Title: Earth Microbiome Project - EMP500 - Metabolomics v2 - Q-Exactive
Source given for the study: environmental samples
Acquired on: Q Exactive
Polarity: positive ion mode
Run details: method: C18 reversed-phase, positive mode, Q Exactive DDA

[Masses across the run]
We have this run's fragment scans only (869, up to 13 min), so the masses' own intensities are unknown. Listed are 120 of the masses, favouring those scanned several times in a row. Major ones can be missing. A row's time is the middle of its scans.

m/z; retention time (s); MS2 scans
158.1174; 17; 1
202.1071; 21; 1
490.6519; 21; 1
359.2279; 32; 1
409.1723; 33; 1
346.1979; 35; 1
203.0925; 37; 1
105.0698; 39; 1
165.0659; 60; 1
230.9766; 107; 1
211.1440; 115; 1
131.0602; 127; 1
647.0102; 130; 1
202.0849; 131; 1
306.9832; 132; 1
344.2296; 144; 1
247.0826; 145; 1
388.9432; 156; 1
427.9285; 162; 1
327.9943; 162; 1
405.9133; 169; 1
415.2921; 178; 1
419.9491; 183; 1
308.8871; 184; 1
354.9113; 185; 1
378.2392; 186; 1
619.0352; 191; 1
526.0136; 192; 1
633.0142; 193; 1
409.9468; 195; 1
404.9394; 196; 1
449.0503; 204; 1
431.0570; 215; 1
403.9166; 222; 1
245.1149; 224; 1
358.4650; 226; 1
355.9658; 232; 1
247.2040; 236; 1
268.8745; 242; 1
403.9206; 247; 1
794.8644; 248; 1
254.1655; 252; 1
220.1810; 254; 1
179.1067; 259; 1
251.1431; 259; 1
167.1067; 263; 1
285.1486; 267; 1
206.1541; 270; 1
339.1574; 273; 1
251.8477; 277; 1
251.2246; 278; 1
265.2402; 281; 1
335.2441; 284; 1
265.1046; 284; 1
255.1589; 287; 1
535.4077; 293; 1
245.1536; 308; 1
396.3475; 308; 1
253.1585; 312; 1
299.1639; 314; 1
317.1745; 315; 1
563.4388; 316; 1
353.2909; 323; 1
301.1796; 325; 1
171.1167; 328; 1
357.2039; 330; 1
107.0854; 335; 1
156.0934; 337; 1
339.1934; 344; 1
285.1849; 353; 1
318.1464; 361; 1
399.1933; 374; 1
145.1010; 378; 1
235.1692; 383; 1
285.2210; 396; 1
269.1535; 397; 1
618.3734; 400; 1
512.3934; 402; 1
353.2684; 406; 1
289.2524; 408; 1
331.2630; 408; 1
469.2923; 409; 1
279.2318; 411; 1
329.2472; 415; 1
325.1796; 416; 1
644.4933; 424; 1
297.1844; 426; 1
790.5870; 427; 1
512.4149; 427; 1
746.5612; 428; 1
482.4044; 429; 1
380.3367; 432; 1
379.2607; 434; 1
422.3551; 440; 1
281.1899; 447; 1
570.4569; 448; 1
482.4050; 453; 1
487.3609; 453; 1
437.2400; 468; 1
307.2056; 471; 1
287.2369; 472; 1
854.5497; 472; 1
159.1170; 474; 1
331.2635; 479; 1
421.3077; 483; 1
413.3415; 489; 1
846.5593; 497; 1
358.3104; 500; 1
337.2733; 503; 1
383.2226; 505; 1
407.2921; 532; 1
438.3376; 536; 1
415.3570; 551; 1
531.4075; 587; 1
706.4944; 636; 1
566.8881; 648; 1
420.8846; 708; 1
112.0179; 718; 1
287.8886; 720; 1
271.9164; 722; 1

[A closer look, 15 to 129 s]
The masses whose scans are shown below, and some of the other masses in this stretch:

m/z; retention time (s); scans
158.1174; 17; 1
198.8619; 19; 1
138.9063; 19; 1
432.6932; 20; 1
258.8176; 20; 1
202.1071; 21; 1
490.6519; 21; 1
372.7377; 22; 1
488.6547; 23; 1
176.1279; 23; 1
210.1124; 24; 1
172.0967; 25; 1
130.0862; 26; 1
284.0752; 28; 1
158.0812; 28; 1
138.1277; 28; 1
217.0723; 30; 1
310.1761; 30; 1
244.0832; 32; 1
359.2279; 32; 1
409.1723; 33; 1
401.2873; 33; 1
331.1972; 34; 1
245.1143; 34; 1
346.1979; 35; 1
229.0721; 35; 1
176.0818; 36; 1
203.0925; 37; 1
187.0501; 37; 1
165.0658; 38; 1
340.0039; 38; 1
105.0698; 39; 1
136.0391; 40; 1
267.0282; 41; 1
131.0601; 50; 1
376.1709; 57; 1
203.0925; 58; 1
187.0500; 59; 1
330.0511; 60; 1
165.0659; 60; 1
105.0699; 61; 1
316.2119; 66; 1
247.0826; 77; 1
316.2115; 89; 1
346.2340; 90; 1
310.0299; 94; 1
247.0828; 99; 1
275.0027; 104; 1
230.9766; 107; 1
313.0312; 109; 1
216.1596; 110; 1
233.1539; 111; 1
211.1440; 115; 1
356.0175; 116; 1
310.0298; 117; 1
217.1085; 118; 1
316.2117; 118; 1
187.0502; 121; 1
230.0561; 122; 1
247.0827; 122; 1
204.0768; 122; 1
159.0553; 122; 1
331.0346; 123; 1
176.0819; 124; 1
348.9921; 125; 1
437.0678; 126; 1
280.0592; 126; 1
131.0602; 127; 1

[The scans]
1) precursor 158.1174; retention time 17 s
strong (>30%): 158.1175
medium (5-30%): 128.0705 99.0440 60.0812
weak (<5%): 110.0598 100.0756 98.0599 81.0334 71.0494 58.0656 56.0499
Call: Ion formula C8H16NO2+; adduct and structure open. (p = 0.99).
Peaks: 56.0499 C3H6N+ | 58.0656 C3H8N+ | 60.0812 C3H10N+ (loss of C5H6O2) | 71.0494 C4H7O+ (loss of C4H9NO) | 81.0334 C5H5O+ | 98.0599 C5H8NO+ (loss of C3H8O) | 99.0440 C5H7O2+ (loss of C3H9N) | 100.0756 C5H10NO+ (loss of C3H6O) | 110.0598 C6H8NO+ | 128.0705 C6H10NO2+ (loss of C2H6) | 158.1175 precursor
Candidates for C8H16NO2 [M]+, with the chance of each: trimethyl-[(5-oxooxolan-2-yl)methyl]azanium, C[N+](C)(C)CC1CCC(=O)O1 (16%) | 3-carboxybut-2-enyl(trimethyl)azanium, CC(=CC[N+](C)(C)C)C(=O)O (4%) | (2-hydroxy-3-oxopent-4-enyl)-trimethylazanium, C=CC(=O)C(O)C[N+](C)(C)C (3%) | other (77%)

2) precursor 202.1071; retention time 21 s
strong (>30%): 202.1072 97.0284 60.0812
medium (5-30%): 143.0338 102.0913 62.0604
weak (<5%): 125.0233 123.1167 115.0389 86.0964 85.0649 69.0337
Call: Ion formula C9H16NO4+; adduct and structure open. (p = 0.96).
Peaks: 60.0812 C3H10N+ | 62.0604 C2H8NO+ | 69.0337 C4H5O+ | 85.0649 C5H9O+ | 86.0964 C5H12N+ | 97.0284 C5H5O2+ | 102.0913 C5H12NO+ | 115.0389 C5H7O3+ (loss of C4H9NO) | 125.0233 C6H5O3+ | 143.0338 C6H7O4+ (loss of C3H9N) | 202.1072 precursor

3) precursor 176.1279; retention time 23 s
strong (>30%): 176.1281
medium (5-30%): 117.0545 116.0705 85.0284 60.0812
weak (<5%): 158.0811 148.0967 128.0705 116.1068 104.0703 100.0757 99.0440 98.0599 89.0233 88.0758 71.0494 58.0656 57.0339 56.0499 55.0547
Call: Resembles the [M]+ spectrum of Carnitine (C[N+](C)(C)CC(O)CC(=O)O, m/z 162.1125); the precursor differs by +CH2. That gives C8H18NO3+. The link is tentative.
Peaks: 55.0547 C4H7+ | 56.0499 C3H6N+ | 57.0339 C3H5O+ | 58.0656 C3H8N+ | 60.0812 C3H10N+ | 71.0494 C4H7O+ | 85.0284 C4H5O2+ | 98.0599 C5H8NO+ | 99.0440 C5H7O2+ | 116.0705 C5H10NO2+ (loss of C3H8O) | 116.1068 C6H14NO+ (loss of C2H4O2) | 117.0545 C5H9O3+ (loss of C3H9N) | 176.1281 precursor

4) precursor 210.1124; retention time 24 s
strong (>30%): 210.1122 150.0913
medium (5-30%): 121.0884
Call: Ion C11H16NO3+, likely [M+H]+ of C11H15NO3; structure open. (p = 0.94).
Peaks: 121.0884 C8H11N+• | 150.0913 C9H12NO+ (loss of C2H4O2) | 210.1122 precursor

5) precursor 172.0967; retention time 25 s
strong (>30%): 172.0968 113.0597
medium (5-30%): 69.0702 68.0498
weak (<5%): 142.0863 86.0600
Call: Ion formula C8H14NO3+; adduct and structure open. (p = 0.99).
Peaks: 68.0498 C4H6N+ | 69.0702 C5H9+ | 86.0600 C4H8NO+ (loss of C4H6O2) | 113.0597 C6H9O2+ (loss of C2H5NO) | 142.0863 C7H12NO2+ (loss of CH2O) | 172.0968 precursor

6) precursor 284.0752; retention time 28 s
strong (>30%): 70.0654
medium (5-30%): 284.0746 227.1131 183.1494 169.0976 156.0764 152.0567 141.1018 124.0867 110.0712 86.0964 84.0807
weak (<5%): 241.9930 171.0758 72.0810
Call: Ion C11H11N5NaO3+, likely [M+Na]+ of C11H11N5O3; structure open. Another ion of the same compound would help confirm this. (p = 0.79).
Peaks: 70.0654 C4H8N+ | 110.0712 C5H8N3+ | 152.0567 C5H6N5O+ | 284.0746 precursor

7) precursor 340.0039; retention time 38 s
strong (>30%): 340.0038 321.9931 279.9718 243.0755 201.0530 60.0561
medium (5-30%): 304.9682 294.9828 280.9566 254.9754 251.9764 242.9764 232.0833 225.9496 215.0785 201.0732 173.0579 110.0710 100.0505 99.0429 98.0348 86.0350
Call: Ion C11H11BrN5O3+, likely [M+H]+ of C11H10BrN5O3; structure open. (p = 0.98).
Peaks: 98.0348 C3H4N3O+ | 100.0505 C3H6N3O+ | 110.0710 C5H8N3+ | 201.0530 C10H7N3O2+• | 225.9496 C8H5BrNO2+ | 232.0833 C10H10N5O2+ | 242.9764 C8H8BrN2O2+ (loss of C3H3N3O) | 243.0755 C11H9N5O2+• | 251.9764 C9H7BrN3O+ (loss of C2H4N2O2) | 254.9754 C9H8BrN2O2+ (loss of C2H3N3O) | 279.9718 C10H7BrN3O2+ (loss of CH4N2O) | 294.9828 C10H8BrN4O2+ (loss of CH3NO) | 321.9931 C11H9BrN5O2+ (loss of H2O) | 340.0038 precursor

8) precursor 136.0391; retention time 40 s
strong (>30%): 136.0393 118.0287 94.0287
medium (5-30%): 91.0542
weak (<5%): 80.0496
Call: Ion formula C7H6NO2+; adduct and structure open. May be an in-source fragment. (p = 0.99).
Peaks: 80.0496 C5H6N+ (loss of C2O2) | 94.0287 C5H4NO+ (loss of C2H2O) | 118.0287 C7H4NO+ (loss of H2O) | 136.0393 precursor

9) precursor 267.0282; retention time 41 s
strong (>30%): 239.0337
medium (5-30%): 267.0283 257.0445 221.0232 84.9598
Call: Ranked ion formulas (unconfirmed): C7H11N2O7S+, score 0.40. Mass differences fit CO to 239.0337, CH2O2 to 221.0232.

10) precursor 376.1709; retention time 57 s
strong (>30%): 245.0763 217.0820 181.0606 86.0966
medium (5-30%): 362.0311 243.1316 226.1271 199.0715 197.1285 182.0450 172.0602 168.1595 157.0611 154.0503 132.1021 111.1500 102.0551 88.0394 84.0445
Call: Ion C15H26N3O8+, likely [M+H]+ of C15H25N3O8; structure open. (p = 0.98). Class: Polypeptides.
Peaks: 84.0445 C4H6NO+ | 86.0966 C5H12N+ | 88.0394 C3H6NO2+ | 102.0551 C4H8NO2+ | 132.1021 C6H14NO2+ | 154.0503 C7H8NO3+ | 157.0611 C6H9N2O3+ | 172.0602 C7H10NO4+ | 181.0606 C8H9N2O3+ | 182.0450 C8H8NO4+ | 197.1285 C10H17N2O2+ | 199.0715 C8H11N2O4+ | 217.0820 C8H13N2O5+ | 245.0763 C9H13N2O6+
Candidates for C15H25N3O8 [M+H]+, with the chance of each: Asp-Glu-Leu, CC(C)CC(NC(=O)C(CCC(=O)O)NC(=O)C(N)CC(=O)O)C(=O)O (10%) | Asp-Glu-Ile, CCC(C)C(NC(=O)C(CCC(=O)O)NC(=O)C(N)CC(=O)O)C(=O)O (7%) | Glu-Asp-Ile, CCC(C)C(NC(=O)C(CC(=O)O)NC(=O)C(N)CCC(=O)O)C(=O)O (4%) | other (79%)

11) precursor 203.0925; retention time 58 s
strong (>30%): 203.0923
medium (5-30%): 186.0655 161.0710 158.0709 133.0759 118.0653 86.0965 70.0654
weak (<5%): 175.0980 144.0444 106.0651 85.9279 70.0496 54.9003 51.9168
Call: Ion C10H11N4O+, likely [M+H]+ of C10H10N4O; structure open. (p = 0.91).
Peaks: 70.0654 C4H8N+ | 106.0651 C7H8N+ (loss of C3H3N3O) | 118.0653 C8H8N+ (loss of C2H3N3O) | 133.0759 C8H9N2+ (loss of C2H2N2O) | 144.0444 C9H6NO+ (loss of CH5N3) | 158.0709 C9H8N3+ (loss of CH3NO) | 161.0710 C9H9N2O+ (loss of CH2N2) | 175.0980 C9H11N4+ (loss of CO) | 186.0655 C10H8N3O+ (loss of NH3) | 203.0923 precursor

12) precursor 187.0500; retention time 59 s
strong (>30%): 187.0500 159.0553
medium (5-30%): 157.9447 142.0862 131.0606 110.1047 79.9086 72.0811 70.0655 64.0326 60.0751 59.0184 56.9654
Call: Ion formula C10H7N2O2+; adduct and structure open. (p = 0.99).
Peaks: 131.0606 C8H7N2+ (loss of C2O2) | 159.0553 C9H7N2O+ (loss of CO) | 187.0500 precursor

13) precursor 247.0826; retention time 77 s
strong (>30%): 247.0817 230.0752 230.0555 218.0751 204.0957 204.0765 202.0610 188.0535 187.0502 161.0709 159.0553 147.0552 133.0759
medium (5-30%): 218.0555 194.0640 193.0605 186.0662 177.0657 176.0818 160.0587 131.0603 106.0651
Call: Ion C11H11N4O3+, likely [M+H]+ of C11H10N4O3; structure open. (p = 0.96).
Peaks: 106.0651 C7H8N+ | 131.0603 C8H7N2+ | 133.0759 C8H9N2+ | 147.0552 C8H7N2O+ | 159.0553 C9H7N2O+ (loss of C2H4N2O2) | 161.0709 C9H9N2O+ (loss of C2H2N2O2) | 176.0818 C9H10N3O+ (loss of C2HNO2) | 177.0657 C9H9N2O2+ (loss of C2H2N2O) | 186.0662 C10H8N3O+ (loss of CH3NO2) | 187.0502 C10H7N2O2+ (loss of CH4N2O) | 193.0605 C9H9N2O3+ (loss of C2H2N2) | 202.0610 C10H8N3O2+ (loss of CH3NO) | 204.0765 C10H10N3O2+ (loss of HNCO) | 218.0555 C10H8N3O3+ (loss of CH3N) | 230.0555 C11H8N3O3+ (loss of NH3) | 247.0817 precursor
Candidates for C11H10N4O3 [M+H]+, with the chance of each: Cc1ccccc1NN=C1C(=O)NC(=O)N=C1O (10%) | OC1=NC(=C2CCN=C(O)c3[nH]ccc32)C(O)=N1 (8%) | other (82%)

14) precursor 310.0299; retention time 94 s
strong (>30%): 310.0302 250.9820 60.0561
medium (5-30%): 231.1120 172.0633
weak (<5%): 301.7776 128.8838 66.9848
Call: Ion C11H13BrN5O+, likely [M+H]+ of C11H12BrN5O; structure open. (p = 0.98).
Peaks: 172.0633 C10H8N2O+• | 250.9820 C10H8BrN2O+ (loss of CH5N3) | 310.0302 precursor
Candidates for C11H12BrN5O [M+H]+, with the chance of each: Monobromoisophakellin, NC1=NC23CCCN2C(=O)c2[nH]cc(Br)c2C3N1 (26%) | monobromophakellin, NC1=NC23CCCN2C(=O)c2cc(Br)cn2C3N1 (4%) | other (70%)

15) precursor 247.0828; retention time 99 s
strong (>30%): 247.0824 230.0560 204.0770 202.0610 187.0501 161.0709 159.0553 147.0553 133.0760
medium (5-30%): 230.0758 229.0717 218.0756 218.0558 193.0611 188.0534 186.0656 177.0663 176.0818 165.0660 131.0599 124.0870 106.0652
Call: Ion C11H11N4O3+, likely [M+H]+ of C11H10N4O3; structure open. (p = 0.97).
Peaks: 106.0652 C7H8N+ | 131.0599 C8H7N2+ | 133.0760 C8H9N2+ | 147.0553 C8H7N2O+ | 159.0553 C9H7N2O+ (loss of C2H4N2O2) | 161.0709 C9H9N2O+ (loss of C2H2N2O2) | 165.0660 C8H9N2O2+ (loss of C3H2N2O) | 176.0818 C9H10N3O+ (loss of C2HNO2) | 177.0663 C9H9N2O2+ (loss of C2H2N2O) | 186.0656 C10H8N3O+ (loss of CH3NO2) | 187.0501 C10H7N2O2+ (loss of CH4N2O) | 193.0611 C9H9N2O3+ (loss of C2H2N2) | 202.0610 C10H8N3O2+ (loss of CH3NO) | 204.0770 C10H10N3O2+ (loss of HNCO) | 218.0558 C10H8N3O3+ (loss of CH3N) | 229.0717 C11H9N4O2+ (loss of H2O) | 230.0560 C11H8N3O3+ (loss of NH3) | 247.0824 precursor
Candidates for C11H10N4O3 [M+H]+, with the chance of each: Cc1ccccc1NN=C1C(=O)NC(=O)N=C1O (10%) | OC1=NC(=C2CCN=C(O)c3[nH]ccc32)C(O)=N1 (8%) | other (82%)

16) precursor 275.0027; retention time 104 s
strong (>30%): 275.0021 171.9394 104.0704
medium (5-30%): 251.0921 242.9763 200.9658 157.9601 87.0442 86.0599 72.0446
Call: Tentatively methyl 3-[(4-bromo-1H-pyrrole-2-carbonyl)amino]propanoate, COC(=O)CCNC(=O)c1cc(Br)c[nH]1 (C9H11BrN2O3, [M+H]+). (p = 0.70). Class: Carboxylic acids and derivatives.
Peaks: 72.0446 C3H6NO+ | 86.0599 C4H8NO+ | 87.0442 C4H7O2+ | 104.0704 C4H10NO2+ | 157.9601 C5H5BrN+ | 171.9394 C5H3BrNO+ | 200.9658 C6H6BrN2O+ (loss of C3H6O2) | 242.9763 C8H8BrN2O2+ (loss of CH4O) | 275.0021 precursor
Candidates for C9H11BrN2O3 [M+H]+, with the chance of each: methyl 3-[(4-bromo-1H-pyrrole-2-carbonyl)amino]propanoate, COC(=O)CCNC(=O)c1cc(Br)c[nH]1 (70%) | other (30%)

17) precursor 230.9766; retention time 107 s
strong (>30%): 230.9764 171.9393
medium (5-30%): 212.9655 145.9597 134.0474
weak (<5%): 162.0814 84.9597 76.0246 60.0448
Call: Ion C7H8BrN2O2+, likely [M+H]+ of C7H7BrN2O2; structure open. (p = 0.98). Class: Carboxylic acids and derivatives.
Peaks: 60.0448 C2H6NO+ | 134.0474 C7H6N2O+• | 145.9597 C4H5BrN+ (loss of C3H3NO2) | 171.9393 C5H3BrNO+ (loss of C2H5NO) | 212.9655 C7H6BrN2O+ (loss of H2O) | 230.9764 precursor
Candidates for C7H7BrN2O2 [M+H]+, with the chance of each: Mukanadin C, O=C1NCC(O)n2cc(Br)cc21 (36%) | O=C1NCC(O)n2ccc(Br)c21 (4%) | O=C1NC(CO)n2c(Br)ccc21 (in silico) (3%) | other (57%)

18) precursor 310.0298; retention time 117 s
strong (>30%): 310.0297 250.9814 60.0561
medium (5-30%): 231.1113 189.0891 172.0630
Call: Ion C11H13BrN5O+, likely [M+H]+ of C11H12BrN5O; structure open. (p = 0.98).
Peaks: 172.0630 C10H8N2O+• | 250.9814 C10H8BrN2O+ (loss of CH5N3) | 310.0297 precursor
Candidates for C11H12BrN5O [M+H]+, with the chance of each: Monobromoisophakellin, NC1=NC23CCCN2C(=O)c2[nH]cc(Br)c2C3N1 (26%) | monobromophakellin, NC1=NC23CCCN2C(=O)c2cc(Br)cn2C3N1 (4%) | other (70%)

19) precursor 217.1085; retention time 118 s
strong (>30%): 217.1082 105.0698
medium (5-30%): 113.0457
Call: Ion C11H13N4O+, likely [M+H]+ of C11H12N4O; structure open. (p = 0.87).
Peaks: 105.0698 C8H9+ | 217.1082 precursor

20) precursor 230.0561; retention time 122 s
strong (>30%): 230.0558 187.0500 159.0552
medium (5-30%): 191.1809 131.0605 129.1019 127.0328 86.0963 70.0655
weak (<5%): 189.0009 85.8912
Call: Ion formula C11H8N3O3+; adduct and structure open. (p = 0.96).
Peaks: 131.0605 C8H7N2+ (loss of C3HNO3) | 159.0552 C9H7N2O+ (loss of C2HNO2) | 187.0500 C10H7N2O2+ (loss of HNCO) | 230.0558 precursor
Candidates for C11H7N3O3 [M+H]+, with the chance of each: 3-(5-hydroxy-2-oxo-1,3-dihydroimidazol-4-yl)indol-2-one, O=C1N=c2ccccc2=C1c1[nH]c(=O)[nH]c1O (19%) | 2-(5-hydroxy-2-oxo-1,3-dihydroimidazol-4-yl)indol-3-one, O=C1C(c2[nH]c(=O)[nH]c2O)=Nc2ccccc21 (3%) | other (78%)

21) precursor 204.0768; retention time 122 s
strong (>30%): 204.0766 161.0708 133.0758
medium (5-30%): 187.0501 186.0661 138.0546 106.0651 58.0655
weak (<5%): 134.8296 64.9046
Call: Ion formula C10H10N3O2+; adduct and structure open. (p = 1.00).
Peaks: 106.0651 C7H8N+ (loss of C3H2N2O2) | 133.0758 C8H9N2+ (loss of C2HNO2) | 138.0546 C7H8NO2+ (loss of C3H2N2) | 161.0708 C9H9N2O+ (loss of HNCO) | 186.0661 C10H8N3O+ (loss of H2O) | 187.0501 C10H7N2O2+ (loss of NH3) | 204.0766 precursor

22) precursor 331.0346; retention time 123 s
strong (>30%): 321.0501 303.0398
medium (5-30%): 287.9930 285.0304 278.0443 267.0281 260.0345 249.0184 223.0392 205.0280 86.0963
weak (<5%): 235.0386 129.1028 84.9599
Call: Mass differences fit CO to 303.0398. Fragments with one fitting formula: 86.0963 C5H12N+.

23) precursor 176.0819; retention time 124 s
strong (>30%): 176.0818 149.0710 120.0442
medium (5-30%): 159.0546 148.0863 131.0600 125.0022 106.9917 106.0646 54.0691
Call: Ion C9H10N3O+, likely [M+H]+ of C9H9N3O; structure open. (p = 0.86).
Peaks: 106.0646 C7H8N+ (loss of C2H2N2O) | 120.0442 C7H6NO+ (loss of C2H4N2) | 131.0600 C8H7N2+ (loss of CH3NO) | 148.0863 C8H10N3+ (loss of CO) | 149.0710 C8H9N2O+ (loss of HCN) | 159.0546 C9H7N2O+ (loss of NH3) | 176.0818 precursor

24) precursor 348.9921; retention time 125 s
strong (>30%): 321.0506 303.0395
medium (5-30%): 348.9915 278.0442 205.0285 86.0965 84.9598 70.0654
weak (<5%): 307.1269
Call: Fragments with one fitting formula: 86.0965 C5H12N+, 70.0654 C4H8N+.

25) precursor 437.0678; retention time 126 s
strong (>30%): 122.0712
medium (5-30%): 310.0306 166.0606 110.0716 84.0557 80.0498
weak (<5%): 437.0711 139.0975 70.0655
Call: Fragments with one fitting formula: 166.0606 C7H8N3O2+, 122.0712 C6H8N3+, 110.0716 C5H8N3+, 84.0557 C3H6N3+, 80.0498 C5H6N+. Possible markers: 110.0716 (histidine immonium).

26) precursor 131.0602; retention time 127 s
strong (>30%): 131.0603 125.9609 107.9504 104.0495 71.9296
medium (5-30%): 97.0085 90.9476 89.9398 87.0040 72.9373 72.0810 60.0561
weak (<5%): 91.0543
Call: Ion formula C8H7N2+; adduct and structure open. May be an in-source fragment. Much of the strong signal is not assigned to this ion.

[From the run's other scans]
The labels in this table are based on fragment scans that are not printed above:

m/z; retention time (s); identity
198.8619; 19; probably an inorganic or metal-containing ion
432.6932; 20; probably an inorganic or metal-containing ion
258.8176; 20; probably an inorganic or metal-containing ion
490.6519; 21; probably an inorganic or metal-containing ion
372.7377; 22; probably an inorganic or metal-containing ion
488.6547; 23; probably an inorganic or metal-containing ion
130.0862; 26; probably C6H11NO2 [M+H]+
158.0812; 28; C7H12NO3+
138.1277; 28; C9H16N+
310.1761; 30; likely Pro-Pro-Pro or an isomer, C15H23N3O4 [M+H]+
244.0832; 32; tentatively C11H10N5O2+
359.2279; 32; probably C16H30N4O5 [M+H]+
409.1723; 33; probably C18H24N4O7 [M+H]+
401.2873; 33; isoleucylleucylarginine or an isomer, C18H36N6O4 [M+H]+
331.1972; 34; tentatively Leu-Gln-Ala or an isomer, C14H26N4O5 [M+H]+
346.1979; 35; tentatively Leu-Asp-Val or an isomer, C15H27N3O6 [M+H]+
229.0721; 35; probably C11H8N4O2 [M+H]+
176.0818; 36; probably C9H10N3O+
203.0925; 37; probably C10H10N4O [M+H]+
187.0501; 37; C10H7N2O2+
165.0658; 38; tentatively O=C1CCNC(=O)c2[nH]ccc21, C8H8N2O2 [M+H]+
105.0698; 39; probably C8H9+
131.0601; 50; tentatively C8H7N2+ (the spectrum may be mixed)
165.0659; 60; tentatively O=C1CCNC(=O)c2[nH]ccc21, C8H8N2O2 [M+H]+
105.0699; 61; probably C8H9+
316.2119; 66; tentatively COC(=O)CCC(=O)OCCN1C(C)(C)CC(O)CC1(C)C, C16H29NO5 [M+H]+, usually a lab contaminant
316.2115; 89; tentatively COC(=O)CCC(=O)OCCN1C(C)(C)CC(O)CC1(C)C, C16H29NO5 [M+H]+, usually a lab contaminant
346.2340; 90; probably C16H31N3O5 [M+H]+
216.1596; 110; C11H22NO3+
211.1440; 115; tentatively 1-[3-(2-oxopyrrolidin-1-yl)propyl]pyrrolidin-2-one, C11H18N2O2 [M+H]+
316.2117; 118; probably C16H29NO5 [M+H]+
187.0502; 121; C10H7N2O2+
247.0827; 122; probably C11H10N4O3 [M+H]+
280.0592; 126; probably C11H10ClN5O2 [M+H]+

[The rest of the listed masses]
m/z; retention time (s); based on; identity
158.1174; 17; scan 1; C8H16NO2+
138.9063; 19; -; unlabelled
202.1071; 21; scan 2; C9H16NO4+
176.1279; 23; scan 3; C8H18NO3+
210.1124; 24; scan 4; probably C11H15NO3 [M+H]+
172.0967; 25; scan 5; C8H14NO3+
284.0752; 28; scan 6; probably C11H11N5O3 [M+Na]+
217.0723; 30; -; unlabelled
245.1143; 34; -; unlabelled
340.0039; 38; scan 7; probably C11H10BrN5O3 [M+H]+
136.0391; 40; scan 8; C7H6NO2+
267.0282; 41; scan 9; unlabelled
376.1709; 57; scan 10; probably C15H25N3O8 [M+H]+
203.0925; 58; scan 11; probably C10H10N4O [M+H]+
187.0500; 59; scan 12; C10H7N2O2+
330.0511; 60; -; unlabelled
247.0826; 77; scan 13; probably C11H10N4O3 [M+H]+
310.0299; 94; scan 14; probably C11H12BrN5O [M+H]+
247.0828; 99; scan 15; probably C11H10N4O3 [M+H]+
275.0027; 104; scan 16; tentatively methyl 3-[(4-bromo-1H-pyrrole-2-carbonyl)amino]propanoate, C9H11BrN2O3 [M+H]+
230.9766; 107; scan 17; probably C7H7BrN2O2 [M+H]+
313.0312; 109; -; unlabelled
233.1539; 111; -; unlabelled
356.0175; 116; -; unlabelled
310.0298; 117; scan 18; probably C11H12BrN5O [M+H]+
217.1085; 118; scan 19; probably C11H12N4O [M+H]+
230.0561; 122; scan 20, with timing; probably [M+H-NH3]+ of the molecule that gives 247.0827 (C11H10N4O3)
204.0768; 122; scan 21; C10H10N3O2+
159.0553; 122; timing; probably [M+H-NH3]+ of the molecule that gives 176.0819 (C9H9N3O)
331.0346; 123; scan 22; unlabelled
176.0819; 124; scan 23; probably C9H9N3O [M+H]+
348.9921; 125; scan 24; unlabelled
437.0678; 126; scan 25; unlabelled
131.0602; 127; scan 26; probably C8H7N2+ (the spectrum may be mixed)

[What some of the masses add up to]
- At 122 s, 2 masses probably come from one molecule, C11H10N4O3: 247.0827 [M+H]+ and 230.0561 [M+H-NH3]+.
- At 124 s, 2 masses probably come from one molecule, C9H9N3O: 176.0819 [M+H]+ and 159.0553 [M+H-NH3]+.